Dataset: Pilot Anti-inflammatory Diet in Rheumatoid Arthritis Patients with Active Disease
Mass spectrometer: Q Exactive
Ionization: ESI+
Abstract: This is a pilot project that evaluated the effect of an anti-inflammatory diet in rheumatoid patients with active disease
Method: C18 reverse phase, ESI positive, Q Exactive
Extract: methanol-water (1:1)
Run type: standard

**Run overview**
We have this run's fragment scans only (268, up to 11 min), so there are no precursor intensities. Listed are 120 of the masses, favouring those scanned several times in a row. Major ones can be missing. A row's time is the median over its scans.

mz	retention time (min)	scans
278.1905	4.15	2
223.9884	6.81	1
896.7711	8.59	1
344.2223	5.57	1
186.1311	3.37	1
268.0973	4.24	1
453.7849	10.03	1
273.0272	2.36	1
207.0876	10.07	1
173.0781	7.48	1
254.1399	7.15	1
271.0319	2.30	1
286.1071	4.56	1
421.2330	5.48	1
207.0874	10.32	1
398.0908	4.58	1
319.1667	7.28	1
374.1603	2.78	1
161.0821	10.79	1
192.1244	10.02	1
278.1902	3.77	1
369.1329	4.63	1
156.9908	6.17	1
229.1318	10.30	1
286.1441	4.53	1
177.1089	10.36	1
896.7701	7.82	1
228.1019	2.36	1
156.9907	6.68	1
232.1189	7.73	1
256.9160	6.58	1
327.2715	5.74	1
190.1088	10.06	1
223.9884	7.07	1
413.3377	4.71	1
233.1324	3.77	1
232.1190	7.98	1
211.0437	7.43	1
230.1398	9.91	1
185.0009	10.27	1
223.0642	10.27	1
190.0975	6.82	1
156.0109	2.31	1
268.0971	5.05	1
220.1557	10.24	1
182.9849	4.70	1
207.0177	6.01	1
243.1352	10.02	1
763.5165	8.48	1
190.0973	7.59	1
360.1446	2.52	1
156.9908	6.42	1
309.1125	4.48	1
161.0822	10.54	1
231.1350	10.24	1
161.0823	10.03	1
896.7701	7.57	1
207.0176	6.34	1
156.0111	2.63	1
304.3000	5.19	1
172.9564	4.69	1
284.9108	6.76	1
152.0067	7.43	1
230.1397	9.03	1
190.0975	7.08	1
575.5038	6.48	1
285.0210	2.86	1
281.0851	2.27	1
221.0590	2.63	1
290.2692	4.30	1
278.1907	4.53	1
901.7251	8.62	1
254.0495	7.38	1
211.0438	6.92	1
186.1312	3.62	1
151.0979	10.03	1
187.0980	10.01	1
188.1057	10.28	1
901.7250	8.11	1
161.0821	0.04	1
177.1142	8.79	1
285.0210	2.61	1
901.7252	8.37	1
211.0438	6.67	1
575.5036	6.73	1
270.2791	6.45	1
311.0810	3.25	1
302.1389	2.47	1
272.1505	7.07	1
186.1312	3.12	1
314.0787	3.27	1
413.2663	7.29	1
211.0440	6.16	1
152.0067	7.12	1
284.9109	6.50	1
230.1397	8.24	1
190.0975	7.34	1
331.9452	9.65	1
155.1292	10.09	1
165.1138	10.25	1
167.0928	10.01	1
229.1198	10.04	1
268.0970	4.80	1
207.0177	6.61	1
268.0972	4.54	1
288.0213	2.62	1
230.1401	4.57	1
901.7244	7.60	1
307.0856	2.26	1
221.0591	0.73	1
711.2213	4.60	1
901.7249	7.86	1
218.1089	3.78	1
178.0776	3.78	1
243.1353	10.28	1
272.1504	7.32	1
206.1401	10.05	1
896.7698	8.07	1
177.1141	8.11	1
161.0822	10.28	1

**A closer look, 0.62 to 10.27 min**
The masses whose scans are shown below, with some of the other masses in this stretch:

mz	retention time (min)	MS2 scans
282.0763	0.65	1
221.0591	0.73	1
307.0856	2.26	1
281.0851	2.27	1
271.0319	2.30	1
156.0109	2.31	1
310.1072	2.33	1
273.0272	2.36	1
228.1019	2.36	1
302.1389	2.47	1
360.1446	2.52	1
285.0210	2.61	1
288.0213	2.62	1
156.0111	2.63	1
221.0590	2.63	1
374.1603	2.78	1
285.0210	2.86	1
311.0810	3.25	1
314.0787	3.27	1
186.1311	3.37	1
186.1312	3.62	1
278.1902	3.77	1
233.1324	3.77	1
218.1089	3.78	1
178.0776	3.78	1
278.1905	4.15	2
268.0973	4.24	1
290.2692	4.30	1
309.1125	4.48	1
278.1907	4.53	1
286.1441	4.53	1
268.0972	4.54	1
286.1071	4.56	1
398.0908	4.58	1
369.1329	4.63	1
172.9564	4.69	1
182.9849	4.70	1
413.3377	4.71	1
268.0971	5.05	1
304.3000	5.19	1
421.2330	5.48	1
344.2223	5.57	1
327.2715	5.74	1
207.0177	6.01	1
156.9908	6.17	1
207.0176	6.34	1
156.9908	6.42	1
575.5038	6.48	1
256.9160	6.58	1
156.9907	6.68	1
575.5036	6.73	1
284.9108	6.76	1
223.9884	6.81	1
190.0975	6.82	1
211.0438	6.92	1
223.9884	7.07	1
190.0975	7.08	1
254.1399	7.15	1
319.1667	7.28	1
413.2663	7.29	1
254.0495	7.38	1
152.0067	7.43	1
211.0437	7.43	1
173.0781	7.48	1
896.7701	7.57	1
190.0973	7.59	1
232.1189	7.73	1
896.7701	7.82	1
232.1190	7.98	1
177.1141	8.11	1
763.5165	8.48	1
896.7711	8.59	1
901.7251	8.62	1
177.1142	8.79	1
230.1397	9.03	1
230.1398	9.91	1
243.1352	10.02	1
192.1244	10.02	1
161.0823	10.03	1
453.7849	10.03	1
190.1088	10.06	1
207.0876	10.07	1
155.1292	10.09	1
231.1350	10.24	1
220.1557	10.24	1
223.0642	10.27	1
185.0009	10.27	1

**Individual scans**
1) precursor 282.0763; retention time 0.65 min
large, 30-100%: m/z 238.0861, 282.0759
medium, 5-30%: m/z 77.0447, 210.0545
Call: Ion C16H12NO4+, likely [M+H]+ of C16H11NO4; structure open. (p = 0.82).
Peak assignments:
210.0545 = C13H8NO2+ (C3H4O2 lost)
238.0861 = C15H12NO2+ (CO2 lost)
282.0759 = precursor

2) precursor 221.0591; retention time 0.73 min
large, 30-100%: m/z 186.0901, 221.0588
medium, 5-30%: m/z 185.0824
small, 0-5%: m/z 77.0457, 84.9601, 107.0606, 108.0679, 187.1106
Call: Ion C10H10ClN4+, likely [M+H]+ of C10H9ClN4; structure open. (p = 0.74).
Chance of each structure for C10H9ClN4 [M+H]+:
0.22 4-N-(6-chloropyridazin-3-yl)benzene-1,4-diamine, Nc1ccc(Nc2ccc(Cl)nn2)cc1
0.03 Nc1ccc(Nc2nccc(Cl)n2)cc1 (in silico)
0.75 something else
Peak assignments:
107.0606 = C6H7N2+ (C4H3ClN2 lost)
185.0824 = C10H9N4+ (HCl lost)
186.0901 = C10H10N4+•
221.0588 = precursor

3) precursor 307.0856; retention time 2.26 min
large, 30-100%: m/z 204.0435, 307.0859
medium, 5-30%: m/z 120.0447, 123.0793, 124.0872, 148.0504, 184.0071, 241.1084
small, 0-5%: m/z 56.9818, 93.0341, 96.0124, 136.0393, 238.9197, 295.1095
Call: [M+H]+ of C13H14N4O3S, probably Cc1cc(C)nc(NS(=O)(=O)c2ccc(NC=O)cc2)n1. (p = 0.72). Likely class: Benzene and substituted derivatives.
Chance of each structure for C13H14N4O3S [M+H]+:
0.72 Cc1cc(C)nc(NS(=O)(=O)c2ccc(NC=O)cc2)n1
0.28 something else
Peak assignments:
93.0341 = C6H5O+
96.0124 = CH6NO2S+
120.0447 = C7H6NO+ (piece *c1ccc(NC=O)cc1)
123.0793 = C6H9N3+•
124.0872 = C6H10N3+ (piece *Nc1nc(C)cc(C)n1)
136.0393 = C7H6NO2+ (C6H9N3OS lost)
148.0504 = C7H6N3O+ (C6H9NO2S lost)
184.0071 = C7H6NO3S+ (piece *S(=O)(=O)c1ccc(NC=O)cc1)
204.0435 = C6H10N3O3S+ (C7H5N lost)
241.1084 = C13H13N4O+ (H2O2S lost)
307.0859 = precursor

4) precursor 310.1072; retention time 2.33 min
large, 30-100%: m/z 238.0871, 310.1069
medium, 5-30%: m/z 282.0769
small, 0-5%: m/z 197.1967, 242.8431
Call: Ion C18H16NO4+, likely [M+H]+ of C18H15NO4; structure open. (p = 0.90).
Chance of each structure for C18H15NO4 [M+H]+:
0.33 ethyl 4-(1,3-dioxo-4H-isoquinolin-2-yl)benzoate, CCOC(=O)c1ccc(N2C(=O)Cc3ccccc3C2=O)cc1
0.08 ethyl 2-(4-hydroxyphenyl)-4-oxoquinoline-1-carboxylate, CCOC(=O)n1c(-c2ccc(O)cc2)cc(=O)c2ccccc21
0.03 ethyl 2-(2-methylphenyl)-1,3-dioxoisoindole-5-carboxylate, CCOC(=O)c1ccc2c(c1)C(=O)N(c1ccccc1C)C2=O
0.56 something else
Peak assignments:
238.0871 = C15H12NO2+ (C3H4O2 lost)
282.0769 = C16H12NO4+ (C2H4 lost)
310.1069 = precursor

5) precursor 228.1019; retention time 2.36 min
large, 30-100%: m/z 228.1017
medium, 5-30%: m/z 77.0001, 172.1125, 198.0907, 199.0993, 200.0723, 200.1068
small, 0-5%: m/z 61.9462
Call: Ion C14H14NO2+, likely [M+H]+ of C14H13NO2; structure open. (p = 0.88).
Peak assignments:
172.1125 = C12H14N+ (C2O2 lost)
199.0993 = C13H13NO+•
200.1068 = C13H14NO+ (CO lost)
228.1017 = precursor

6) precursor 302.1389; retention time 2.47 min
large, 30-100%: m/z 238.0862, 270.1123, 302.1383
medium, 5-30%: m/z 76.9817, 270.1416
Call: Best ion formula, uncertain: C17H20NO4+. (p = 0.69).
Chance of each structure for C17H19NO4 [M+H]+:
0.07 COC(=O)C1=C(C)NC(C)=C(C(=O)OC)C1c1ccccc1
0.04 CCc1ccc(C2C(C(=O)OC)=CNC=C2C(=O)OC)cc1
0.89 something else
Peak assignments:
238.0862 = C15H12NO2+
270.1123 = C16H16NO3+ (CH4O lost)
302.1383 = precursor

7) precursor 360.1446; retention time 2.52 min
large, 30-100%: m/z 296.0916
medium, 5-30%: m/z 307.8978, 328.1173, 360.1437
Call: Ion C19H22NO6+, likely [M+H]+ of C19H21NO6; structure open. (p = 0.77).
Chance of each structure for C19H21NO6 [M+H]+:
0.42 COCCCN1C(=O)C(=Cc2ccc3c(c2)OCO3)C(C(=O)OC)=C1C
0.19 COC(=O)C1=C(C)NC(C)=C(C(=O)OC)C1c1ccc(C(=O)OC)cc1
0.39 something else
Peak assignments:
296.0916 = C17H14NO4+
328.1173 = C18H18NO5+ (CH4O lost)
360.1437 = precursor

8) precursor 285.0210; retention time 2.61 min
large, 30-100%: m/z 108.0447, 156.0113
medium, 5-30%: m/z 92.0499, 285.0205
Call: [M+H]+, C10H9ClN4O2S, Nc1ccc(S(=O)(=O)Nc2ccc(Cl)nn2)cc1, Sulfachloropyridazine [level 2] Regioisomers cannot be ruled out by MS2.
Peak assignments:
92.0499 = C6H6N+ (piece *c1ccc(N)cc1)
108.0447 = C6H6NO+ (C4H4ClN3OS lost)
156.0113 = C6H6NO2S+ (piece *S(=O)(=O)c1ccc(N)cc1)
285.0205 = precursor

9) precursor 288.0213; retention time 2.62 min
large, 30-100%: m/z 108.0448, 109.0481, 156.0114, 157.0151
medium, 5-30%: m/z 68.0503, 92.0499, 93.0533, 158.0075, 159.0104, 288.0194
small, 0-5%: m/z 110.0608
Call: Ion formula C10H11ClN3O3S+; adduct and structure open. (p = 0.94).
Peak assignments:
68.0503 = C4H6N+
92.0499 = C6H6N+ (C4H5ClN2O3S lost)
108.0448 = C6H6NO+ (C4H5ClN2O2S lost)
110.0608 = C6H8NO+ (C4H3ClN2O2S lost)
156.0114 = C6H6NO2S+ (C4H5ClN2O lost)
159.0104 = C6H7O3S+ (C4H4ClN3 lost)
288.0194 = precursor

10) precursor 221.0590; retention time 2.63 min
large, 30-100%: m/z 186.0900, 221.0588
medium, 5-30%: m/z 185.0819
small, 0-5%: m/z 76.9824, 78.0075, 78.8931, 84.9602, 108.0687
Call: Ion C10H10ClN4+, likely [M+H]+ of C10H9ClN4; structure open. (p = 0.74).
Chance of each structure for C10H9ClN4 [M+H]+:
0.22 4-N-(6-chloropyridazin-3-yl)benzene-1,4-diamine, Nc1ccc(Nc2ccc(Cl)nn2)cc1
0.03 Nc1ccc(Nc2nccc(Cl)n2)cc1 (in silico)
0.75 something else
Peak assignments:
185.0819 = C10H9N4+ (HCl lost)
186.0900 = C10H10N4+•
221.0588 = precursor

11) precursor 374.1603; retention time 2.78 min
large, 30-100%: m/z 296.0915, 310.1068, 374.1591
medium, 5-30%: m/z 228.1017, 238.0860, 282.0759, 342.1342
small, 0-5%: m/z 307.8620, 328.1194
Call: Ion C20H24NO6+, likely [M+H]+ of C20H23NO6; structure open. (p = 0.95).
Peak assignments:
228.1017 = C14H14NO2+ (C6H10O4 lost)
238.0860 = C15H12NO2+ (C5H12O4 lost)
296.0915 = C17H14NO4+
310.1068 = C18H16NO4+
328.1194 = C18H18NO5+ (C2H6O lost)
342.1342 = C19H20NO5+ (CH4O lost)
374.1591 = precursor

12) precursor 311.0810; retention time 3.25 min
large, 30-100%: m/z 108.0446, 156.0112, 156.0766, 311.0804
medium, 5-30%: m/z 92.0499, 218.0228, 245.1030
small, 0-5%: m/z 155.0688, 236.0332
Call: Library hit: Sulfadimethoxine; C12H14N4O4S; [M+H]+; COc1cc(NS(=O)(=O)c2ccc(N)cc2)nc(OC)n1. Alternative with the same formula: Sulfadoxine (COc1ncnc(NS(=O)(=O)c2ccc(N)cc2)c1OC). (Benzenoids / Benzene and substituted derivatives).
Peak assignments:
92.0499 = C6H6N+
108.0446 = C6H6NO+
156.0112 = C6H6NO2S+ (C6H9N3O2 lost)
156.0766 = C6H10N3O2+ (C6H5NO2S lost)
218.0228 = C6H8N3O4S+ (C6H7N lost)
245.1030 = C12H13N4O2+ (H2O2S lost)
311.0804 = precursor

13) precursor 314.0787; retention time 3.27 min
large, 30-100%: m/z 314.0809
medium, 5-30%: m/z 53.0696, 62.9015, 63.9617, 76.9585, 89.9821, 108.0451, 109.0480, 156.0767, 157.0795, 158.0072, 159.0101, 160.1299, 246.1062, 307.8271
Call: Small ions: 156.0767 C6H10N3O2+, 108.0451 C6H6NO+.

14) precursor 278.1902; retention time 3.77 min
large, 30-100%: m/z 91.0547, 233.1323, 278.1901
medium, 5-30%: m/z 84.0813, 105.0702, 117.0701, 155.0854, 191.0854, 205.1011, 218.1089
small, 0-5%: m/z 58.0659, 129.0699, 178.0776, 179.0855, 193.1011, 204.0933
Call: Neutral formula C20H23N ([M+H]+); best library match Amitriptyline, SMILES CN(C)CCC=C1c2ccccc2CCc2ccccc21. (Dibenzocycloheptenes).
Peak assignments:
58.0659 = C3H8N+ dimethyliminium
84.0813 = C5H10N+ (C15H14 lost)
91.0547 = C7H7+ benzyl/tropylium
105.0702 = C8H9+ (C12H15N lost)
117.0701 = C9H9+ (C11H15N lost)
129.0699 = C10H9+ (C10H15N lost)
155.0854 = C12H11+ (C8H13N lost)
179.0855 = C14H11+ (C6H13N lost)
191.0854 = C15H11+ (C5H13N lost)
193.1011 = C15H13+ (C5H11N lost)
205.1011 = C16H13+ (piece *C=C1c2ccccc2CCc2ccccc21)
218.1089 = C17H14+•
233.1323 = C18H17+ (C2H7N lost)
278.1901 = precursor

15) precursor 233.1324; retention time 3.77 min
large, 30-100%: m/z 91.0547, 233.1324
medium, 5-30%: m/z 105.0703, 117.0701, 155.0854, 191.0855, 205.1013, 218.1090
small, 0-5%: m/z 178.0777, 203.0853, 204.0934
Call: Ion formula C18H17+; adduct and structure open. (p = 1.00).
Peak assignments:
91.0547 = C7H7+ (C11H10 lost)
105.0703 = C8H9+ (C10H8 lost)
117.0701 = C9H9+ (C9H8 lost)
155.0854 = C12H11+ (C6H6 lost)
191.0855 = C15H11+ (C3H6 lost)
203.0853 = C16H11+ (C2H6 lost)
204.0934 = C16H12+•
205.1013 = C16H13+ (C2H4 lost)
218.1090 = C17H14+•
233.1324 = precursor

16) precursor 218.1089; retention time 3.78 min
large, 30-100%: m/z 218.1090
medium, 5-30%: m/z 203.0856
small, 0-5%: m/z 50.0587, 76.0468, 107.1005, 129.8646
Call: Candidate ion formulas, none certain: C12H13FN3+, score 0.24.

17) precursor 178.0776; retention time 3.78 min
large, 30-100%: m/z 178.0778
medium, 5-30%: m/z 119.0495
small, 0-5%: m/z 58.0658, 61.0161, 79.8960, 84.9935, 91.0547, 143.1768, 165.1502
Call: No annotation.

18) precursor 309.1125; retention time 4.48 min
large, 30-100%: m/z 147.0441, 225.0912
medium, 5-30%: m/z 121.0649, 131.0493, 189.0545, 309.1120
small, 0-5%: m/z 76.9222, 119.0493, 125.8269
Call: C19H16O4, seen as [M+H]+. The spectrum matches Bisdemethoxycurcumin, O=C(C=Cc1ccc(O)cc1)CC(=O)C=Cc1ccc(O)cc1 (MSI level 2). The spectrum does not separate it from 5-hydroxy-1,7-bis(4-hydroxyphenyl)hepta-1,4,6-trien-3-one (O=C(C=Cc1ccc(O)cc1)C=C(O)C=Cc1ccc(O)cc1).
Peak assignments:
119.0493 = C8H7O+ (C11H10O3 lost)
121.0649 = C8H9O+ (C11H8O3 lost)
131.0493 = C9H7O+ (C10H10O3 lost)
147.0441 = C9H7O2+ (C10H10O2 lost)
189.0545 = C11H9O3+ (C8H8O lost)
225.0912 = C15H13O2+ (C4H4O2 lost)
309.1120 = precursor

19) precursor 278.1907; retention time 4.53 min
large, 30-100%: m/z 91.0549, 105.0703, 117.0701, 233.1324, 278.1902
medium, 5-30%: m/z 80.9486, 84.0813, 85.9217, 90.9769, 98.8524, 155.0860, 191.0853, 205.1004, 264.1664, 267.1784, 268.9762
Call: Ion formula C20H24N+; adduct and structure open. (p = 1.00). Likely class: Dibenzocycloheptenes.
Peak assignments:
84.0813 = C5H10N+ (C15H14 lost)
91.0549 = C7H7+ (C13H17N lost)
105.0703 = C8H9+ (C12H15N lost)
117.0701 = C9H9+ (C11H15N lost)
155.0860 = C12H11+ (C8H13N lost)
191.0853 = C15H11+ (C5H13N lost)
233.1324 = C18H17+ (C2H7N lost)
278.1902 = precursor

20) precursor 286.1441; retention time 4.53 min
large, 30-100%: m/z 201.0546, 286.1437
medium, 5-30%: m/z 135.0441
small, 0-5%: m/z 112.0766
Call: Ion formula C17H20NO3+; adduct and structure open. (p = 1.00). Likely class: Benzodioxoles.
Peak assignments:
112.0766 = C6H10NO+ (C11H10O2 lost)
135.0441 = C8H7O2+ (C9H13NO lost)
201.0546 = C12H9O3+ (C5H11N lost)
286.1437 = precursor

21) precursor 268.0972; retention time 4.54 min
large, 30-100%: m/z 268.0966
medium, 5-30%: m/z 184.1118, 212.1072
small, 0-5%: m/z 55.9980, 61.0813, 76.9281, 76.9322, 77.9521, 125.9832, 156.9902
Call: Ion formula C16H14NO3+; adduct and structure open. (p = 0.96). Likely class: Coumarins and derivatives. Possibly formed in the source.
Peak assignments:
184.1118 = C13H14N+ (C3O3 lost)
212.1072 = C14H14NO+ (C2O2 lost)
268.0966 = precursor

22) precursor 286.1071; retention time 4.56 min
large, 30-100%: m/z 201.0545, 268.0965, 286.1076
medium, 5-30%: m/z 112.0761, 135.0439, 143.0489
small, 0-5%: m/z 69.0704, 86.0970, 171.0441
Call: Ion C16H16NO4+, likely [M+H]+ of C16H15NO4; structure open. (p = 0.78).
Chance of each structure for C16H15NO4 [M+H]+:
0.15 O=C(C=CC=Cc1ccc2c(c1)OCO2)N1CCCC1=O (in silico)
0.85 something else
Peak assignments:
69.0704 = C5H9+
112.0761 = C6H10NO+ (C10H6O3 lost)
135.0439 = C8H7O2+ (C8H9NO2 lost)
143.0489 = C10H7O+ (C6H9NO3 lost)
171.0441 = C11H7O2+ (C5H9NO2 lost)
201.0545 = C12H9O3+ (C4H7NO lost)
268.0965 = C16H14NO3+ (H2O lost)
286.1076 = precursor

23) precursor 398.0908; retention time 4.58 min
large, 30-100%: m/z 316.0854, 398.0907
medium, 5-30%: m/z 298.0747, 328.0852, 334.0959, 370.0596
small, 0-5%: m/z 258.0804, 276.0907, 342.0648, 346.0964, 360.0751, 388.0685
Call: Candidate ion formulas, none certain: C17H20NO8S+, score 0.87. Under C17H20NO8S+: fragments: 370.0596 C15H16NO8S+, 360.0751 C14H18NO8S+, 342.0648 C14H16NO7S+, 328.0852 C14H18NO6S+, 316.0854 C13H18NO6S+, 298.0747 C13H16NO5S+, 258.0804 C11H16NO4S+. Mass differences fit C2H4 to 370.0596.

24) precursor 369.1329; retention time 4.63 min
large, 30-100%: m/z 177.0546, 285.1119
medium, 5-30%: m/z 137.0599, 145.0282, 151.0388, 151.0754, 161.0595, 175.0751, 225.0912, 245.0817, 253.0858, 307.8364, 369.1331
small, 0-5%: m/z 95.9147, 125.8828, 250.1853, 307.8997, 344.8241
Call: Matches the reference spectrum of curcumin. Formula C21H20O6, ion [M+H]+, structure COc1cc(C=CC(=O)CC(=O)C=Cc2ccc(O)c(OC)c2)ccc1O. The spectrum does not separate it from COc1cc(C=CC(=O)C=C(O)C=Cc2ccc(O)c(OC)c2)ccc1O.
Peak assignments:
137.0599 = C8H9O2+
145.0282 = C9H5O2+
151.0388 = C8H7O3+
151.0754 = C9H11O2+
161.0595 = C10H9O2+
175.0751 = C11H11O2+ (C10H10O4 lost)
177.0546 = C10H9O3+ (C11H12O3 lost)
225.0912 = C15H13O2+ (C6H8O4 lost)
245.0817 = C14H13O4+ (C7H8O2 lost)
253.0858 = C16H13O3+ (C5H8O3 lost)
285.1119 = C17H17O4+ (C4H4O2 lost)
369.1331 = precursor

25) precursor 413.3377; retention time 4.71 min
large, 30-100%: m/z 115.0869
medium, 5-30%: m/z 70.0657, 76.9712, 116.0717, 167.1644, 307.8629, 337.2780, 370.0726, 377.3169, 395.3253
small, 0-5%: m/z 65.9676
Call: Best ion formula, uncertain: C23H45N2O4+. Another ion of the same compound would help confirm this. (p = 0.68).
Peak assignments:
70.0657 = C4H8N+
115.0869 = C5H11N2O+
116.0717 = C5H10NO2+
377.3169 = C23H41N2O2+ (2 H2O lost)

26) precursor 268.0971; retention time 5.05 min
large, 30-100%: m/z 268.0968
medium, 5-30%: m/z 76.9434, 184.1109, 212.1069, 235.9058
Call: Ion formula C16H14NO3+; adduct and structure open.

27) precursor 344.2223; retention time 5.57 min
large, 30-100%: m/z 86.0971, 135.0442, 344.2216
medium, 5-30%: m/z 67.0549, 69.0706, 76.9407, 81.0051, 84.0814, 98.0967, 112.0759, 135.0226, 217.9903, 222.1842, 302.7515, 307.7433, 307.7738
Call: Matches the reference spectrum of Piperolein B. Formula C21H29NO3, ion [M+H]+, structure O=C(CCCCCCC=Cc1ccc2c(c1)OCO2)N1CCCCC1. Stereochemistry is not determined.
Peak assignments:
69.0706 = C5H9+
84.0814 = C5H10N+ tetrahydropyridinium (piperidine type)
86.0971 = C5H12N+ (piece *N1CCCCC1)
98.0967 = C6H12N+
112.0759 = C6H10NO+ (piece *C(=O)N1CCCCC1)
135.0442 = C8H7O2+
344.2216 = precursor

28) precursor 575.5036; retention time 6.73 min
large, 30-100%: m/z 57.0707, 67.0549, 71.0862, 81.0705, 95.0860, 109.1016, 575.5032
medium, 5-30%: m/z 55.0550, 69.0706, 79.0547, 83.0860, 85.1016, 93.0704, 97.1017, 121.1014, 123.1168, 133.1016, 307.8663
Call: Ion C37H67O4+, likely [M+H-H2O]+ of C37H68O5; structure open. (p = 0.94). Likely class: Glycerolipids.
Peak assignments:
55.0550 = C4H7+
57.0707 = C4H9+
67.0549 = C5H7+
69.0706 = C5H9+
71.0862 = C5H11+
79.0547 = C6H7+
81.0705 = C6H9+
83.0860 = C6H11+
85.1016 = C6H13+
93.0704 = C7H9+
95.0860 = C7H11+
97.1017 = C7H13+
109.1016 = C8H13+
121.1014 = C9H13+
123.1168 = C9H15+
133.1016 = C10H13+
575.5032 = precursor

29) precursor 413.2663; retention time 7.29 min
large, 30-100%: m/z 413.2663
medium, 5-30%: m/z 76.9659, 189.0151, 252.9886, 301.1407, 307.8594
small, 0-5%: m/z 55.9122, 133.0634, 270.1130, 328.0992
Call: [M+Na]+ of C24H38O4; a weak lead is Dioctyl Phthalate, CCCCCCCCOC(=O)c1ccccc1C(=O)OCCCCCCCC or something close to it.

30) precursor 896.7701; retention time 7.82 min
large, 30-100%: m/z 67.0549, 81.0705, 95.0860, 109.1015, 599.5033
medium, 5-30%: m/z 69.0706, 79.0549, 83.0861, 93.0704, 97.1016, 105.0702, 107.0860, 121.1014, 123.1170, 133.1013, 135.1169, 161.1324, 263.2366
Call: [M+NH4]+ of TG 54:6, C57H98O6 (rule-based lipid annotation).
Peak assignments:
67.0549 = C5H7+
69.0706 = C5H9+
79.0549 = C6H7+
81.0705 = C6H9+
83.0861 = C6H11+
93.0704 = C7H9+
95.0860 = C7H11+
97.1016 = C7H13+
105.0702 = C8H9+
107.0860 = C8H11+
109.1015 = C8H13+
121.1014 = C9H13+
123.1170 = C9H15+
133.1013 = C10H13+
135.1169 = C10H15+
161.1324 = C12H17+
263.2366 = C18H31O+
599.5033 = C39H67O4+

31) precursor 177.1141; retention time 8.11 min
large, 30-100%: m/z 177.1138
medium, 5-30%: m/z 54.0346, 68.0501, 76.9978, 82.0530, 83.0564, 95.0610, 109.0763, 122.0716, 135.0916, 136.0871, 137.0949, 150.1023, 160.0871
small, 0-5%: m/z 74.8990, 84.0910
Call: Ion formula C9H13N4+; adduct and structure open. (p = 1.00).
Peak assignments:
54.0346 = C3H4N+ (C6H9N3 lost)
68.0501 = C4H6N+ (C5H7N3 lost)
95.0610 = C5H7N2+ (C4H6N2 lost)
109.0763 = C6H9N2+ (C3H4N2 lost)
122.0716 = C6H8N3+ (C3H5N lost)
135.0916 = C8H11N2+ (CH2N2 lost)
136.0871 = C7H10N3+ (C2H3N lost)
137.0949 = C7H11N3+•
150.1023 = C8H12N3+ (HCN lost)
160.0871 = C9H10N3+ (NH3 lost)
177.1138 = precursor

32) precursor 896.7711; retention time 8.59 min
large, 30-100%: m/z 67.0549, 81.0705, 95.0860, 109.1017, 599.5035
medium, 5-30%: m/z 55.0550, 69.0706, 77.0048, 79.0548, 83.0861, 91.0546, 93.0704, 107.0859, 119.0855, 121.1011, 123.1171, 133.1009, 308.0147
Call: [M+NH4]+ of TG 54:6, C57H98O6 (rule-based lipid annotation). Only the total of carbons and double bonds is known.
Peak assignments:
55.0550 = C4H7+
67.0549 = C5H7+
69.0706 = C5H9+
79.0548 = C6H7+
81.0705 = C6H9+
83.0861 = C6H11+
91.0546 = C7H7+
93.0704 = C7H9+
95.0860 = C7H11+
107.0859 = C8H11+
109.1017 = C8H13+
119.0855 = C9H11+
121.1011 = C9H13+
123.1171 = C9H15+
133.1009 = C10H13+
599.5035 = C39H67O4+

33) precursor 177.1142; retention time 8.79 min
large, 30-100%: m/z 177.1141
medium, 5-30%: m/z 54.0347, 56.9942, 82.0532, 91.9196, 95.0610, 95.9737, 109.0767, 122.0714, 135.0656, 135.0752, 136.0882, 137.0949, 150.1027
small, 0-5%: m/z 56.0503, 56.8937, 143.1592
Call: Best ion formula, uncertain: C9H13N4+. (p = 0.82).
Peak assignments:
54.0347 = C3H4N+ (C6H9N3 lost)
56.0503 = C3H6N+ (C6H7N3 lost)
95.0610 = C5H7N2+ (C4H6N2 lost)
109.0767 = C6H9N2+ (C3H4N2 lost)
122.0714 = C6H8N3+ (C3H5N lost)
137.0949 = C7H11N3+•
150.1027 = C8H12N3+ (HCN lost)
177.1141 = precursor

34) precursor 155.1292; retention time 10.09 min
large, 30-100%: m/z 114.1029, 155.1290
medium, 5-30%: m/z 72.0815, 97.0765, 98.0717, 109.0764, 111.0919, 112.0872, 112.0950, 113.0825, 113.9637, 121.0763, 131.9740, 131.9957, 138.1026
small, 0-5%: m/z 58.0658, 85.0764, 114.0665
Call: Ion formula C7H15N4+; adduct and structure open. A better scan would help confirm this. (p = 0.98).
Peak assignments:
58.0658 = C3H8N+ (C4H7N3 lost)
72.0815 = C4H10N+ (C3H5N3 lost)
85.0764 = C4H9N2+ (C3H6N2 lost)
97.0765 = C5H9N2+ (C2H6N2 lost)
98.0717 = C4H8N3+ (C3H7N lost)
109.0764 = C6H9N2+ (CH6N2 lost)
111.0919 = C6H11N2+ (CH4N2 lost)
112.0872 = C5H10N3+ (C2H5N lost)
113.0825 = C4H9N4+ (C3H6 lost)
114.1029 = C5H12N3+ (C2H3N lost)
138.1026 = C7H12N3+ (NH3 lost)
155.1290 = precursor

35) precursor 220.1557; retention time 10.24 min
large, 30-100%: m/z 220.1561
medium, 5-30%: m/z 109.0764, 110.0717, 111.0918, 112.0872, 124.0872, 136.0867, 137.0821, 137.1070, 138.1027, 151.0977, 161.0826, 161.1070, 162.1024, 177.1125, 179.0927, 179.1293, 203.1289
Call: Ion formula C11H18N5+; adduct and structure open. Another ion of the same compound would help confirm this. (p = 0.97).
Peak assignments:
109.0764 = C6H9N2+ (C5H9N3 lost)
110.0717 = C5H8N3+ (C6H10N2 lost)
111.0918 = C6H11N2+ (C5H7N3 lost)
112.0872 = C5H10N3+ (C6H8N2 lost)
124.0872 = C6H10N3+ (C5H8N2 lost)
136.0867 = C7H10N3+ (C4H8N2 lost)
137.0821 = C6H9N4+ (C5H9N lost)
137.1070 = C8H13N2+ (C3H5N3 lost)
138.1027 = C7H12N3+ (C4H6N2 lost)
151.0977 = C7H11N4+ (C4H7N lost)
161.0826 = C8H9N4+ (C3H9N lost)
161.1070 = C10H13N2+ (CH5N3 lost)
162.1024 = C9H12N3+ (C2H6N2 lost)
179.1293 = C9H15N4+ (C2H3N lost)
203.1289 = C11H15N4+ (NH3 lost)
220.1561 = precursor

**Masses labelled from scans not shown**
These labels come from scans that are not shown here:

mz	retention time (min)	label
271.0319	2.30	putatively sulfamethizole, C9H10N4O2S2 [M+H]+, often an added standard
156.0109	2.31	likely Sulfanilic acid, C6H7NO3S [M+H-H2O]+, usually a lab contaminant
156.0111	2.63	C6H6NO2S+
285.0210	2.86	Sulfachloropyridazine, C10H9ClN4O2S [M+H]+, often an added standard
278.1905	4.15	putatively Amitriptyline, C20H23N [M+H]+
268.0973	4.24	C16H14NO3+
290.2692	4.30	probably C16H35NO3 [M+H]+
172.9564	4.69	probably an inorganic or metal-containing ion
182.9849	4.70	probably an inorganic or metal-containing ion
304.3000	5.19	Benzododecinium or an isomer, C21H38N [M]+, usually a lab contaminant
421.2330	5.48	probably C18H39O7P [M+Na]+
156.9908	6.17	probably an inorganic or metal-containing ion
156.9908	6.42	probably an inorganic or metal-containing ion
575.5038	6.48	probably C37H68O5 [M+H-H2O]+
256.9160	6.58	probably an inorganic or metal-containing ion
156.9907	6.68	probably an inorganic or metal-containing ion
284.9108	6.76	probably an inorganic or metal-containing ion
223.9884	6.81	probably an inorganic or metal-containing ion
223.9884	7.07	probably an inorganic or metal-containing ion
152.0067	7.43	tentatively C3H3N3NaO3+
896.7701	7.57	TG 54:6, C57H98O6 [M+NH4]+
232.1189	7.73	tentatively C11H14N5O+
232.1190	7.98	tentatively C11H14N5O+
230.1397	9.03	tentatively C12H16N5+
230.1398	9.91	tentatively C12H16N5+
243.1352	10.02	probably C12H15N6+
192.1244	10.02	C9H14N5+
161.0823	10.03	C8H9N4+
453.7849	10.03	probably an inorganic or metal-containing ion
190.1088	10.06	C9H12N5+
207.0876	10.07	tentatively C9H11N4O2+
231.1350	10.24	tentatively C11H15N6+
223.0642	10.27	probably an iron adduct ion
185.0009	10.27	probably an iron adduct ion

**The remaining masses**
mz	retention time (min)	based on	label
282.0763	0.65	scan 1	probably C16H11NO4 [M+H]+
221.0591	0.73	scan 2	probably C10H9ClN4 [M+H]+
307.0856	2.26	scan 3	likely Cc1cc(C)nc(NS(=O)(=O)c2ccc(NC=O)cc2)n1, C13H14N4O3S [M+H]+
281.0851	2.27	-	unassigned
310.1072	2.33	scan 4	probably C18H15NO4 [M+H]+
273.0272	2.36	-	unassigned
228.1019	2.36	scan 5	probably C14H13NO2 [M+H]+
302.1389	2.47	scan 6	tentatively C17H20NO4+
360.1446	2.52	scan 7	probably C19H21NO6 [M+H]+
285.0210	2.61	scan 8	putatively Sulfachloropyridazine, C10H9ClN4O2S [M+H]+, often an added standard
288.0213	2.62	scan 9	C10H11ClN3O3S+
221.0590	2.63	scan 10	probably C10H9ClN4 [M+H]+
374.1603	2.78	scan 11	probably C20H23NO6 [M+H]+
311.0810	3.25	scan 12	putatively Sulfadimethoxine or an isomer, C12H14N4O4S [M+H]+, often an added standard
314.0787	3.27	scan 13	unassigned
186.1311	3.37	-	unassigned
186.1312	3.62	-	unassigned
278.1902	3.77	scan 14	putatively Amitriptyline, C20H23N [M+H]+
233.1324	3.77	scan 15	C18H17+
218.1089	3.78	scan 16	unassigned
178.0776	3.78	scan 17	unassigned
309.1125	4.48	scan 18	putatively Bisdemethoxycurcumin or an isomer, C19H16O4 [M+H]+
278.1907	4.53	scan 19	C20H24N+
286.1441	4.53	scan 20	C17H20NO3+
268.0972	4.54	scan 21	C16H14NO3+
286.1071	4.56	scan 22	probably C16H15NO4 [M+H]+
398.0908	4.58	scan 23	unassigned
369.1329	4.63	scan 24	putatively curcumin or an isomer, C21H20O6 [M+H]+
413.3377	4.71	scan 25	tentatively C23H45N2O4+
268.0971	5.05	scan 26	probably C16H14NO3+
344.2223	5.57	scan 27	putatively Piperolein B, C21H29NO3 [M+H]+
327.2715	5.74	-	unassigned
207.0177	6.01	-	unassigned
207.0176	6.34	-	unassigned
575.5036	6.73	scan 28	probably C37H68O5 [M+H-H2O]+
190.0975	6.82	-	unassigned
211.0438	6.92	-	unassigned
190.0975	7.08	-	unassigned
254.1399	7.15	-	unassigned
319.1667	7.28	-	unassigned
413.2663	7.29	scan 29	tentatively Dioctyl Phthalate or an isomer, C24H38O4 [M+Na]+, usually a lab contaminant
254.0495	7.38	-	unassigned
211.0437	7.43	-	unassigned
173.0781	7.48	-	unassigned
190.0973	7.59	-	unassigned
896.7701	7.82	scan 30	TG 54:6, C57H98O6 [M+NH4]+
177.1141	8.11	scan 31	C9H13N4+
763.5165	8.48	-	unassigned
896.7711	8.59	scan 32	TG 54:6, C57H98O6 [M+NH4]+
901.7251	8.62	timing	probably [M+Na]+ of the molecule that gives 896.7711 (TG 54:6)
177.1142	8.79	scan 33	tentatively C9H13N4+
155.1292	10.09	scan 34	probably C7H15N4+
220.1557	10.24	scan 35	probably C11H18N5+

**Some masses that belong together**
- At 8.59 min, 2 masses probably come from one molecule, TG 54:6 (C57H98O6): 896.7711 [M+NH4]+ and 901.7251 [M+Na]+.